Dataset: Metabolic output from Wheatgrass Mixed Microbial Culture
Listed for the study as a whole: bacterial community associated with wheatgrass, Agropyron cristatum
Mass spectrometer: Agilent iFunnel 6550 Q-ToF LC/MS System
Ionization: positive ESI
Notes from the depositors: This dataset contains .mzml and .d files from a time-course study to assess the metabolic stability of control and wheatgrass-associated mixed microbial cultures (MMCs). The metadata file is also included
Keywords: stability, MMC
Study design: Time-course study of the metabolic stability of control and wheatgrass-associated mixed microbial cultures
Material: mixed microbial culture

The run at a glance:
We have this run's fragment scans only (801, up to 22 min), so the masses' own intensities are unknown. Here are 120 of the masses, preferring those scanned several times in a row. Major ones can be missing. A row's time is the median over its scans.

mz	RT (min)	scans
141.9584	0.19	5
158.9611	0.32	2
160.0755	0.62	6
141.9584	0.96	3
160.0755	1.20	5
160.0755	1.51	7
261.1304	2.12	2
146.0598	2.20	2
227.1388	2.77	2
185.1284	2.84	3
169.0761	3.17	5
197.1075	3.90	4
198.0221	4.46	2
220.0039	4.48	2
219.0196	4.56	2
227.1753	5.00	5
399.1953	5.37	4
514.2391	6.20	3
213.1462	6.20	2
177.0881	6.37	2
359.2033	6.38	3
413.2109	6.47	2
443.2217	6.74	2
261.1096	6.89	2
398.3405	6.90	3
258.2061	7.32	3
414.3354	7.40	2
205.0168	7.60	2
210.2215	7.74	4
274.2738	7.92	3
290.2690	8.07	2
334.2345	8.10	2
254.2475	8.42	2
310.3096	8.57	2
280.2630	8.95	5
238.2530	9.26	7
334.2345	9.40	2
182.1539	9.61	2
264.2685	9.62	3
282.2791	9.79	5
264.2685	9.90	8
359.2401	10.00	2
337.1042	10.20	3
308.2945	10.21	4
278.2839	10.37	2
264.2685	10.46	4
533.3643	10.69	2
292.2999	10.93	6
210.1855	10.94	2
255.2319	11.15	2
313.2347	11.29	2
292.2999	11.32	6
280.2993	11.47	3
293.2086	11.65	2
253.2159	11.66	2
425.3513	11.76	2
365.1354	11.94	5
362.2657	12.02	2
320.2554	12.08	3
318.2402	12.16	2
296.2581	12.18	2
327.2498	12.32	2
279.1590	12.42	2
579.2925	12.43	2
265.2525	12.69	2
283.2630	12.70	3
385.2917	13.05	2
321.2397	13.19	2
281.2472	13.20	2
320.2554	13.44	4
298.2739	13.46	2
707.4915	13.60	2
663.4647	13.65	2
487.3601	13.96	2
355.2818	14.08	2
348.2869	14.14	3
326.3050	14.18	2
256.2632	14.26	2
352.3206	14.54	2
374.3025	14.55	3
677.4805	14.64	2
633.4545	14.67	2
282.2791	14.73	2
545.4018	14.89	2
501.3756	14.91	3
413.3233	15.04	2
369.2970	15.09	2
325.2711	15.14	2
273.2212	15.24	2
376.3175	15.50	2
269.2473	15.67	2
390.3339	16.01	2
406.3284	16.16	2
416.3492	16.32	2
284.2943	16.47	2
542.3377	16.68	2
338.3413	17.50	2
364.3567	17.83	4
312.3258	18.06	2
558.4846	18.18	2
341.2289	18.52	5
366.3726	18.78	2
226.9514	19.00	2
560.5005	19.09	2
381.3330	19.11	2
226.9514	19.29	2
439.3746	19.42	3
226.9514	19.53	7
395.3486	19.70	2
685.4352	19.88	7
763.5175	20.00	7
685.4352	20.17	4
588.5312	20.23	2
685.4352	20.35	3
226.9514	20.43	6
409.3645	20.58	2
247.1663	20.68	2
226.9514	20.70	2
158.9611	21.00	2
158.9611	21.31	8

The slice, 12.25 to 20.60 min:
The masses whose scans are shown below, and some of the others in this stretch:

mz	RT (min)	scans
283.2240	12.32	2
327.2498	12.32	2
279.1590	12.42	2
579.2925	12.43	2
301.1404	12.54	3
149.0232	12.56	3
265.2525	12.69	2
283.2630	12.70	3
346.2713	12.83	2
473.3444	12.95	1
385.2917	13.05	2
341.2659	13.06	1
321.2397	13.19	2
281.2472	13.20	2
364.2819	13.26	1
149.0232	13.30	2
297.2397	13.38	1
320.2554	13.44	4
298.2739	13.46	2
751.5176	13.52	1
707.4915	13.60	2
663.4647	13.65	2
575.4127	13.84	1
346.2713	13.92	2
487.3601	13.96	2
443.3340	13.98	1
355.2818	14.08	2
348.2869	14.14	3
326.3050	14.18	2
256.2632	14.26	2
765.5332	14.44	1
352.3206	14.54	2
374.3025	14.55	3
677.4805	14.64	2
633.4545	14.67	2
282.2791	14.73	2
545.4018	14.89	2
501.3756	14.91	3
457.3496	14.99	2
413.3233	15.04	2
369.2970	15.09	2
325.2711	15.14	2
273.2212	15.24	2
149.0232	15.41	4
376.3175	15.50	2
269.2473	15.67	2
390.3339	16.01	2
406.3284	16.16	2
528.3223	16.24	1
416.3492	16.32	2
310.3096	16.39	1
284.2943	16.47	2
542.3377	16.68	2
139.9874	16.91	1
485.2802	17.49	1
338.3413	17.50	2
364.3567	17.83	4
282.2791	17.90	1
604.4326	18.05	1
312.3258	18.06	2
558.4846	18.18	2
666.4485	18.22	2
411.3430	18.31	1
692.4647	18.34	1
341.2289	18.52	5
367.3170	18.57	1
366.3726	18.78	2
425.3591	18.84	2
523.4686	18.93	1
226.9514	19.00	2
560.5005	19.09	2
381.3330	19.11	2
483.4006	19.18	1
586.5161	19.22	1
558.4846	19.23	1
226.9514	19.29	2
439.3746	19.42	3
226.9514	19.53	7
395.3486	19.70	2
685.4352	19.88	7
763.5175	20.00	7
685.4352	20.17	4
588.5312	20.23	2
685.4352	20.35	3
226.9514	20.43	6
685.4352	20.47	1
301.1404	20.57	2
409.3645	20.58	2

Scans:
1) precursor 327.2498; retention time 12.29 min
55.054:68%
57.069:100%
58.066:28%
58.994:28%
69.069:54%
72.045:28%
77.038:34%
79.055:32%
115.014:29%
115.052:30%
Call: Fragments with one fitting formula: 79.055 C6H7+, 77.038 C6H5+, 69.069 C5H9+, 57.069 C4H9+, 55.054 C4H7+.

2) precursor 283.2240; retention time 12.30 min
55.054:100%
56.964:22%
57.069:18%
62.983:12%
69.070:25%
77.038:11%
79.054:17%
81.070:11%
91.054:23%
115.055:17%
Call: Fragments with one fitting formula: 81.070 C6H9+, 79.054 C6H7+, 77.038 C6H5+, 69.070 C5H9+, 55.054 C4H7+.

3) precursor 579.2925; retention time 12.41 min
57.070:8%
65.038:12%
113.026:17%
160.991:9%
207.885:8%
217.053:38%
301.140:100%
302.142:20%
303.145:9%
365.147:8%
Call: Ion formula probably C32H44NaO8+. A better scan would help confirm this. Estimated probability 0.87.

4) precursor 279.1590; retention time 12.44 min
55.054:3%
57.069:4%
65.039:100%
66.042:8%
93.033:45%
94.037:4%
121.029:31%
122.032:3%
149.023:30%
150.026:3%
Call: C16H23O4+; most likely C16H22O4 as [M+H]+. No structure assigned. Estimated probability 0.99.

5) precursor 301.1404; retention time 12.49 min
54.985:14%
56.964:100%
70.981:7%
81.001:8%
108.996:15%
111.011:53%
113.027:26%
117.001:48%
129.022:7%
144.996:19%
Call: Ion formula probably C16H22NaO4+. A better scan would help confirm this. Much of the strong signal is not assigned to this ion.

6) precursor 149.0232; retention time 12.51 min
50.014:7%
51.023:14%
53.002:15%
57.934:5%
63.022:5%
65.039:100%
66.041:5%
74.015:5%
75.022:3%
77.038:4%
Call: The ion is C8H5O3+. Estimated probability 1.00.

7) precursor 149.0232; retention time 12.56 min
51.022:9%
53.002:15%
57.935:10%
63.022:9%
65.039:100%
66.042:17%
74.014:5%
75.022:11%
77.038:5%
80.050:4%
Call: The ion is C8H5O3+. Estimated probability 1.00.

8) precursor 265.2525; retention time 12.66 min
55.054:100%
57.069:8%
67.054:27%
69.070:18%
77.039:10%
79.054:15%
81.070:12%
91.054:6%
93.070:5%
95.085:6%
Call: The ion is C18H33O+. Estimated probability 1.00.

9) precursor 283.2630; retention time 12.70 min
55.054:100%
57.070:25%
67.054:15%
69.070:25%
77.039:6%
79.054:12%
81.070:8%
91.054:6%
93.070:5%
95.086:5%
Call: Assigned ions: 81.070 C6H9+, 79.054 C6H7+, 69.070 C5H9+, 67.054 C5H7+, 57.070 C4H9+, 55.054 C4H7+. The ion is C18H35O2+. Estimated probability 1.00.

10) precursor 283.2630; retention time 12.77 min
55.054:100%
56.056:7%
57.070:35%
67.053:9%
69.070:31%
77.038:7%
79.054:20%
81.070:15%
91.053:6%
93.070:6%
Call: Fragments: 57.070 C4H9+, 55.054 C4H7+. The ion is C18H35O2+. Estimated probability 1.00.

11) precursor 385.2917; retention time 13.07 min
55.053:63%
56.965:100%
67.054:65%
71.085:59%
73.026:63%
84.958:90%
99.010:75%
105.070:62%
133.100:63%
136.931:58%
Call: Fragments with one fitting formula: 105.070 C8H9+, 71.085 C5H11+, 67.054 C5H7+, 55.053 C4H7+.

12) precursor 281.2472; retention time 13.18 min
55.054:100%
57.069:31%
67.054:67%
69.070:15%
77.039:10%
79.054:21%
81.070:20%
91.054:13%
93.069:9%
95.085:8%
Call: Assigned product ions: 67.054 C5H7+, 57.069 C4H9+, 55.054 C4H7+. Tentatively the lipid FA 18:2 (C18H32O2, [M+H]+). Estimated probability 0.52.

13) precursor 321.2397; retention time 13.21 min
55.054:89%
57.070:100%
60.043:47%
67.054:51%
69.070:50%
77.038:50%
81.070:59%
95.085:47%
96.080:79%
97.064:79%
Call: Ion formula probably C18H34NaO3+. This spectrum alone may not be enough to confirm it.

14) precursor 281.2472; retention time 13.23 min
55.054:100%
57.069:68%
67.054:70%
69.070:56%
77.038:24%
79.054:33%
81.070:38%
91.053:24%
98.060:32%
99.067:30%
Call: Peaks explained: 69.070 C5H9+, 67.054 C5H7+, 57.069 C4H9+, 55.054 C4H7+. The ion is C18H33O2+. Estimated probability 1.00.

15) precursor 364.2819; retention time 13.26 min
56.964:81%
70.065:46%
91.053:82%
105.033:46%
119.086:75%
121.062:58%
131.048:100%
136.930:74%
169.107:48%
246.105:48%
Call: Fragments with one fitting formula: 169.107 C7H13N4O+, 119.086 C9H11+, 91.053 C7H7+, 70.065 C4H8N+. Possible markers: 91.053 (benzyl or tropylium), 70.065 (proline immonium).

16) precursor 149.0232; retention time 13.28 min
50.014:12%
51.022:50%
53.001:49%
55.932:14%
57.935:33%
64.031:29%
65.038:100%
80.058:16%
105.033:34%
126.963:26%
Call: The ion is C8H5O3+. Estimated probability 1.00.

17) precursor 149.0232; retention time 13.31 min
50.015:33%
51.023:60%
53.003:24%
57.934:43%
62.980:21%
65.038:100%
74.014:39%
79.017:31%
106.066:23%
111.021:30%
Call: The ion is C8H5O3+.

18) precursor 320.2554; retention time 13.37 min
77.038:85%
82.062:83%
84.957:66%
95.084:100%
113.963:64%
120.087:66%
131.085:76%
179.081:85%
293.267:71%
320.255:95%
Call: The ion is C18H35NNaO2+. This ion alone may not settle the call. Much of the strong signal is not assigned to this ion.

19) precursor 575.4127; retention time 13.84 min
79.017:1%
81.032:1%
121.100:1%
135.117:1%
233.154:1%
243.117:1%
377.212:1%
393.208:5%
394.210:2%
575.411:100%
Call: Ion formula probably C29H60NaO9+. A better scan would help confirm this. Estimated probability 0.79.

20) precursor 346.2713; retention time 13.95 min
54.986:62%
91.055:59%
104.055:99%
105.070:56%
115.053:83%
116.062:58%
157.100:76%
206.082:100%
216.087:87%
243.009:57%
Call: The ion is C20H37NNaO2+. This ion alone may not settle the call. Much of the strong signal is not assigned to this ion.

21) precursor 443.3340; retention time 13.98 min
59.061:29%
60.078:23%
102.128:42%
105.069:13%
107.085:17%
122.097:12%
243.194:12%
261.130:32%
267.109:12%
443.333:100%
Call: Fragments with one fitting formula: 122.097 C8H12N+, 107.085 C8H11+, 102.128 C6H16N+, 59.061 C2H7N2+.

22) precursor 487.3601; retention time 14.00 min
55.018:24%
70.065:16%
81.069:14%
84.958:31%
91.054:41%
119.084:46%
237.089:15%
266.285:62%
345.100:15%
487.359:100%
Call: Fragments with one fitting formula: 91.054 C7H7+, 81.069 C6H9+, 70.065 C4H8N+, 55.018 C3H3O+. Possible markers: 91.054 (benzyl or tropylium), 70.065 (proline immonium).

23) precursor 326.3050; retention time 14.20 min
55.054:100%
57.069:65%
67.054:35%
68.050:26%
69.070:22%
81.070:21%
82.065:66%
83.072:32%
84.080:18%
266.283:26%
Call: Peaks explained: 82.065 C5H8N+, 57.069 C4H9+, 55.054 C4H7+. C20H40NO2+; most likely C20H39NO2 as [M+H]+. No structure assigned. Estimated probability 0.93.
Structure candidates for C20H39NO2 [M+H]+, most likely first: N-[(E,2S,3R)-3-hydroxyoctadec-4-en-2-yl]acetamide, CCCCCCCCCCCCCC=CC(O)C(C)NC(C)=O, p=0.32; not listed, p=0.68

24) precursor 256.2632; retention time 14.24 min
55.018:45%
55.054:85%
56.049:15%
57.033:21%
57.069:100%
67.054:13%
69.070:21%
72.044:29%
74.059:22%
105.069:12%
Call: C16H34NO+; most likely C16H33NO as [M+H]+. No structure assigned. Estimated probability 0.96.
Structure candidates for C16H33NO [M+H]+, most likely first: Palmitamide, CCCCCCCCCCCCCCCC(N)=O, p=0.08; not listed, p=0.92

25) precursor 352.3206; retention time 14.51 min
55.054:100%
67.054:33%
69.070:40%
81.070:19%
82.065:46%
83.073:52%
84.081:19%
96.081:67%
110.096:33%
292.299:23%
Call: The ion is C22H42NO2+. Estimated probability 0.98.

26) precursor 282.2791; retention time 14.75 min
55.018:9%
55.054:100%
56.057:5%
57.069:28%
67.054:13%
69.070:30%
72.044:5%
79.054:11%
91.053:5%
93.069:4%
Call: The ion is C18H36NO+. Estimated probability 1.00. Class: Fatty Acyls.

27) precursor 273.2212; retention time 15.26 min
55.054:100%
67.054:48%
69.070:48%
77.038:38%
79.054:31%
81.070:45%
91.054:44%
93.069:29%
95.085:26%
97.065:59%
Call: Peaks explained: 97.065 C6H9O+, 55.054 C4H7+. C19H29O+; most likely C19H28O as [M+H]+. No structure assigned. Estimated probability 0.95.

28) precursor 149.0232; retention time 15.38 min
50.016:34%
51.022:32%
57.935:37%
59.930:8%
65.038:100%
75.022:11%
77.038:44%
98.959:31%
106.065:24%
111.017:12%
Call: The ion is C8H5O3+. Estimated probability 0.92.

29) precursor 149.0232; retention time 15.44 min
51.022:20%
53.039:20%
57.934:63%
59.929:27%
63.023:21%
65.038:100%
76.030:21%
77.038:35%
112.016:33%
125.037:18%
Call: The ion is C8H5O3+. Estimated probability 0.99.

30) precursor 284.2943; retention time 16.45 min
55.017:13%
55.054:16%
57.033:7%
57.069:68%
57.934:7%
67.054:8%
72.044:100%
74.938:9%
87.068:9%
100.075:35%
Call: Assigned product ions: 72.044 C3H6NO+, 57.069 C4H9+. C18H38NO+; most likely C18H37NO as [M+H]+. No structure assigned. Estimated probability 0.95.

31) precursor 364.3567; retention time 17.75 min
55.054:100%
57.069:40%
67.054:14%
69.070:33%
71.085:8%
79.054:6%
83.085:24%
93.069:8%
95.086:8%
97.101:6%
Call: Assigned ions: 69.070 C5H9+, 57.069 C4H9+, 55.054 C4H7+. The ion is C24H46NO+. Estimated probability 0.99.

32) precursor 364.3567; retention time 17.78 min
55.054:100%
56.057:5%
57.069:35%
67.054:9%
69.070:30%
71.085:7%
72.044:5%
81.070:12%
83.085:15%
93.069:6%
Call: The ion is C24H46NO+. Estimated probability 0.99.

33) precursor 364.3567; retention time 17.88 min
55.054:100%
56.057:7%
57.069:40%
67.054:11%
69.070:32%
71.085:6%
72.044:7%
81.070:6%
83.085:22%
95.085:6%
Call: The ion is C24H46NO+. Estimated probability 0.99.

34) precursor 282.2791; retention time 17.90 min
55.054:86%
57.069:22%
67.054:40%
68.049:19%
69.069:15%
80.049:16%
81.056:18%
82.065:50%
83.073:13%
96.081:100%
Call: Fragments: 96.081 C6H10N+, 55.054 C4H7+. C18H36NO+; most likely C18H35NO as [M+H]+. No structure assigned. Estimated probability 0.94.

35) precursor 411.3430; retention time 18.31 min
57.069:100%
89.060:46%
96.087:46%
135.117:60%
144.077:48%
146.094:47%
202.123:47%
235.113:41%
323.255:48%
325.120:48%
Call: Fragments with one fitting formula: 144.077 C5H10N3O2+, 135.117 C10H15+.

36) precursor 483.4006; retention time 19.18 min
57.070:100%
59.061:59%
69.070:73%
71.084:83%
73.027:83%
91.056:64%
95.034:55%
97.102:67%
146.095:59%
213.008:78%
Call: Fragments with one fitting formula: 69.070 C5H9+, 59.061 C2H7N2+, 57.070 C4H9+.

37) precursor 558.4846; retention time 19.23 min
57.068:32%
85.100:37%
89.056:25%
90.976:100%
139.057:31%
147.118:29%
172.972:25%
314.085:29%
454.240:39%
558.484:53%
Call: No annotation.

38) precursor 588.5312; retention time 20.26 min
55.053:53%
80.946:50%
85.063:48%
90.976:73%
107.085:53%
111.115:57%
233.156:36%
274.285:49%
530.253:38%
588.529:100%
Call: Fragments with one fitting formula: 107.085 C8H11+.

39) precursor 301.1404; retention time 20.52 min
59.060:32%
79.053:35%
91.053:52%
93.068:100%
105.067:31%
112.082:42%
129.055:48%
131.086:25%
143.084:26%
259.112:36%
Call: Peaks explained: 129.055 C6H9O3+, 79.053 C6H7+. The ion is C16H22NaO4+. Estimated probability 0.92.

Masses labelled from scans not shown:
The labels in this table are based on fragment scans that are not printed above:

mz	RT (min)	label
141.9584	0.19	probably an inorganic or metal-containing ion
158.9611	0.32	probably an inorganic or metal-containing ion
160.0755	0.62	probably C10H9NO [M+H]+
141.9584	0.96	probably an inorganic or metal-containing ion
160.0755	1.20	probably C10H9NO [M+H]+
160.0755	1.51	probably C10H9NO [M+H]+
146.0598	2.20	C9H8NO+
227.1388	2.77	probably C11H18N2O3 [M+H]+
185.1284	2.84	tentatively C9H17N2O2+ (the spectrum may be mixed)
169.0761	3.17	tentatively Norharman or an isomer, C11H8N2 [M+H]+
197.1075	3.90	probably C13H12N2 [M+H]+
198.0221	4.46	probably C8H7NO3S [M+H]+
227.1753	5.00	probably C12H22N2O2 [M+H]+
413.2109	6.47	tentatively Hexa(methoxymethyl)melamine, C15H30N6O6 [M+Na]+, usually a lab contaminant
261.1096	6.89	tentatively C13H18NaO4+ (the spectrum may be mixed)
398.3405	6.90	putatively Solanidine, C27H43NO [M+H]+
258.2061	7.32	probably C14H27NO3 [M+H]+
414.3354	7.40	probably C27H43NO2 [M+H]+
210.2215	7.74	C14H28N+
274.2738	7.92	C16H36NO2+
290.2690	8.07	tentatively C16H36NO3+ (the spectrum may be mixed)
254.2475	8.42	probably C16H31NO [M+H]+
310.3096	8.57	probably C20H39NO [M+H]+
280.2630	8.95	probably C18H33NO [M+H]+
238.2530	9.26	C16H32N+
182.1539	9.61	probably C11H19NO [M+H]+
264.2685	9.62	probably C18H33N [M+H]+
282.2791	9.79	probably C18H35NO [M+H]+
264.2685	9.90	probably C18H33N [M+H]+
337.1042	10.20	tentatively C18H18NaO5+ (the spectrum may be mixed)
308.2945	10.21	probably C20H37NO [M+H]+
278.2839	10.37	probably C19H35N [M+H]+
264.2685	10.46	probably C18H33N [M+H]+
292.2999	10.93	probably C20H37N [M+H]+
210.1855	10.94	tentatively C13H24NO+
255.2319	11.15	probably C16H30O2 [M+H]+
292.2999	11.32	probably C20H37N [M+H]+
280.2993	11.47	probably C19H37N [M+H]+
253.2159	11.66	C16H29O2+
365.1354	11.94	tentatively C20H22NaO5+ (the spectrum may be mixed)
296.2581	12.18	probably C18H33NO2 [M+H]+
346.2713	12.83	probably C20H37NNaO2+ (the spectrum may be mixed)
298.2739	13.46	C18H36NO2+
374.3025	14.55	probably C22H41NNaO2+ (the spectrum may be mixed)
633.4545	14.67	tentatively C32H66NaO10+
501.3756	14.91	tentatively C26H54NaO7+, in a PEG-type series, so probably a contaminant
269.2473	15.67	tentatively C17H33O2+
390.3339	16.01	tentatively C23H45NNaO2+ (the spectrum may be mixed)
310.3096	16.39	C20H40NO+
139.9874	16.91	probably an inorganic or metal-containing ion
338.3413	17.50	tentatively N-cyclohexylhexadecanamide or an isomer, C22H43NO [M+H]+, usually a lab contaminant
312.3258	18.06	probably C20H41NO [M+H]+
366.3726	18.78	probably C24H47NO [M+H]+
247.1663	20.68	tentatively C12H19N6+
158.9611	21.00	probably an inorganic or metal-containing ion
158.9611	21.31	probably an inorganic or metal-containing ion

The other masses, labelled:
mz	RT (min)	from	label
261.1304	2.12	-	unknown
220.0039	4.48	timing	probably [M+Na]+ of the molecule that gives 198.0221 (C8H7NO3S)
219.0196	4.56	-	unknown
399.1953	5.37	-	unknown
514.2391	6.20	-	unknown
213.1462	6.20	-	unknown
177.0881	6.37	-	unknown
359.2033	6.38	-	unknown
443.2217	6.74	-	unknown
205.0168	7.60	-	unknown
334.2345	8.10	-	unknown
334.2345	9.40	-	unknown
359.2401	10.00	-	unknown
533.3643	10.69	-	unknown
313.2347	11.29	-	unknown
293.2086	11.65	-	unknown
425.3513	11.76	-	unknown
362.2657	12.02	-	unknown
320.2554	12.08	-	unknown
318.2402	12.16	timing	probably [M+Na]+ of the molecule that gives 296.2581 (C18H33NO2)
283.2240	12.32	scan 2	unknown
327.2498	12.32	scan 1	unknown
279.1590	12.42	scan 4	probably C16H22O4 [M+H]+
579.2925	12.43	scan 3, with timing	probably [2M+Na]+ of the molecule that gives 279.1590 (C16H22O4)
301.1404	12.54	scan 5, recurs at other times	tentatively C16H22NaO4+ (the spectrum may be mixed) (perhaps background, or a peak's tail)
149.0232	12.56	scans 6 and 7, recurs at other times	C8H5O3+ (perhaps background, or a peak's tail)
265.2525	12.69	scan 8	C18H33O+
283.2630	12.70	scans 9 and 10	C18H35O2+
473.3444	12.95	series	probably a PEG-type polymer or detergent, in a series with steps of C2H4O
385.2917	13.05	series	probably a PEG-type polymer or detergent, in a series with steps of C2H4O
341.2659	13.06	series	probably a PEG-type polymer or detergent, in a series with steps of C2H4O
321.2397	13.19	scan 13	tentatively C18H34NaO3+
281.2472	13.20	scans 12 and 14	tentatively FA 18:2, C18H32O2 [M+H]+
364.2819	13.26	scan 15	unknown
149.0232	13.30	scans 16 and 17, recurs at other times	C8H5O3+ (perhaps background, or a peak's tail)
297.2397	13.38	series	probably a PEG-type polymer or detergent, in a series with steps of C2H4O
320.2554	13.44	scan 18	probably C18H35NNaO2+ (the spectrum may be mixed)
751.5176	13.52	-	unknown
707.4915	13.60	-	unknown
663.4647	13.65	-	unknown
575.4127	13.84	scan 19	tentatively C29H60NaO9+
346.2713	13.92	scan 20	probably C20H37NNaO2+ (the spectrum may be mixed)
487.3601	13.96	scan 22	unknown
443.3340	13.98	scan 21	unknown
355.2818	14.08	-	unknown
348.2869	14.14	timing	probably [M+Na]+ of the molecule that gives 326.3050 (C20H39NO2)
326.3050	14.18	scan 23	probably C20H39NO2 [M+H]+
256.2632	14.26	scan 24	probably C16H33NO [M+H]+
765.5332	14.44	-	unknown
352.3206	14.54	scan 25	C22H42NO2+
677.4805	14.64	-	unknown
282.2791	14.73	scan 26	C18H36NO+
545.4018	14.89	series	probably a PEG-type polymer or detergent, in a series with steps of C2H4O
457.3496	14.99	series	probably a PEG-type polymer or detergent, in a series with steps of C2H4O
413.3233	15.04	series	probably a PEG-type polymer or detergent, in a series with steps of C2H4O
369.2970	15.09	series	probably a PEG-type polymer or detergent, in a series with steps of C2H4O
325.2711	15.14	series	probably a PEG-type polymer or detergent, in a series with steps of C2H4O
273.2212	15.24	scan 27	probably C19H28O [M+H]+
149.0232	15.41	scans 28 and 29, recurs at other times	C8H5O3+ (perhaps background, or a peak's tail)
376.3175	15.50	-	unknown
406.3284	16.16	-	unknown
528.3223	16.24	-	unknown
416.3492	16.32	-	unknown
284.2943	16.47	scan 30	probably C18H37NO [M+H]+
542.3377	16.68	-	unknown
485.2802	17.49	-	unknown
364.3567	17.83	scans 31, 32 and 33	C24H46NO+
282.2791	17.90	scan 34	probably C18H35NO [M+H]+
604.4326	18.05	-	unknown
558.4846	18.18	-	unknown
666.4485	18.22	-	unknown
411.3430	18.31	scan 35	unknown
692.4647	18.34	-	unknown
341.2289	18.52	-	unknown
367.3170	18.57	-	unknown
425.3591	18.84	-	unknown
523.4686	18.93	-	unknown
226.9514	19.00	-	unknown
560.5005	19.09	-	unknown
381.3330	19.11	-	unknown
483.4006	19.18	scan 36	unknown
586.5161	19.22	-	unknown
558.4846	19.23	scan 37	unknown
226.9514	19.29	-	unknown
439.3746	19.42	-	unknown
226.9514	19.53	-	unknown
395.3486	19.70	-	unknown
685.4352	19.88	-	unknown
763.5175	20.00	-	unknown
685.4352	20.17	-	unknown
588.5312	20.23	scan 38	unknown
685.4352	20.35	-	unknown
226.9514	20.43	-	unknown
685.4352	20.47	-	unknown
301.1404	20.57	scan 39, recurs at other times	C16H22NaO4+ (perhaps background, or a peak's tail)
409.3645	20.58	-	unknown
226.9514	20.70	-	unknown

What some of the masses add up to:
- At 4.46 min, 2 masses probably come from one molecule, C8H7NO3S: 198.0221 [M+H]+ and 220.0039 [M+Na]+.
- At 12.18 min, 2 masses probably come from one molecule, C18H33NO2: 296.2581 [M+H]+ and 318.2402 [M+Na]+.
- At 12.42 min, 2 masses probably come from one molecule, C16H22O4: 279.1590 [M+H]+ and 579.2925 [2M+Na]+.
- At 14.18 min, 2 masses probably come from one molecule, C20H39NO2: 326.3050 [M+H]+ and 348.2869 [M+Na]+.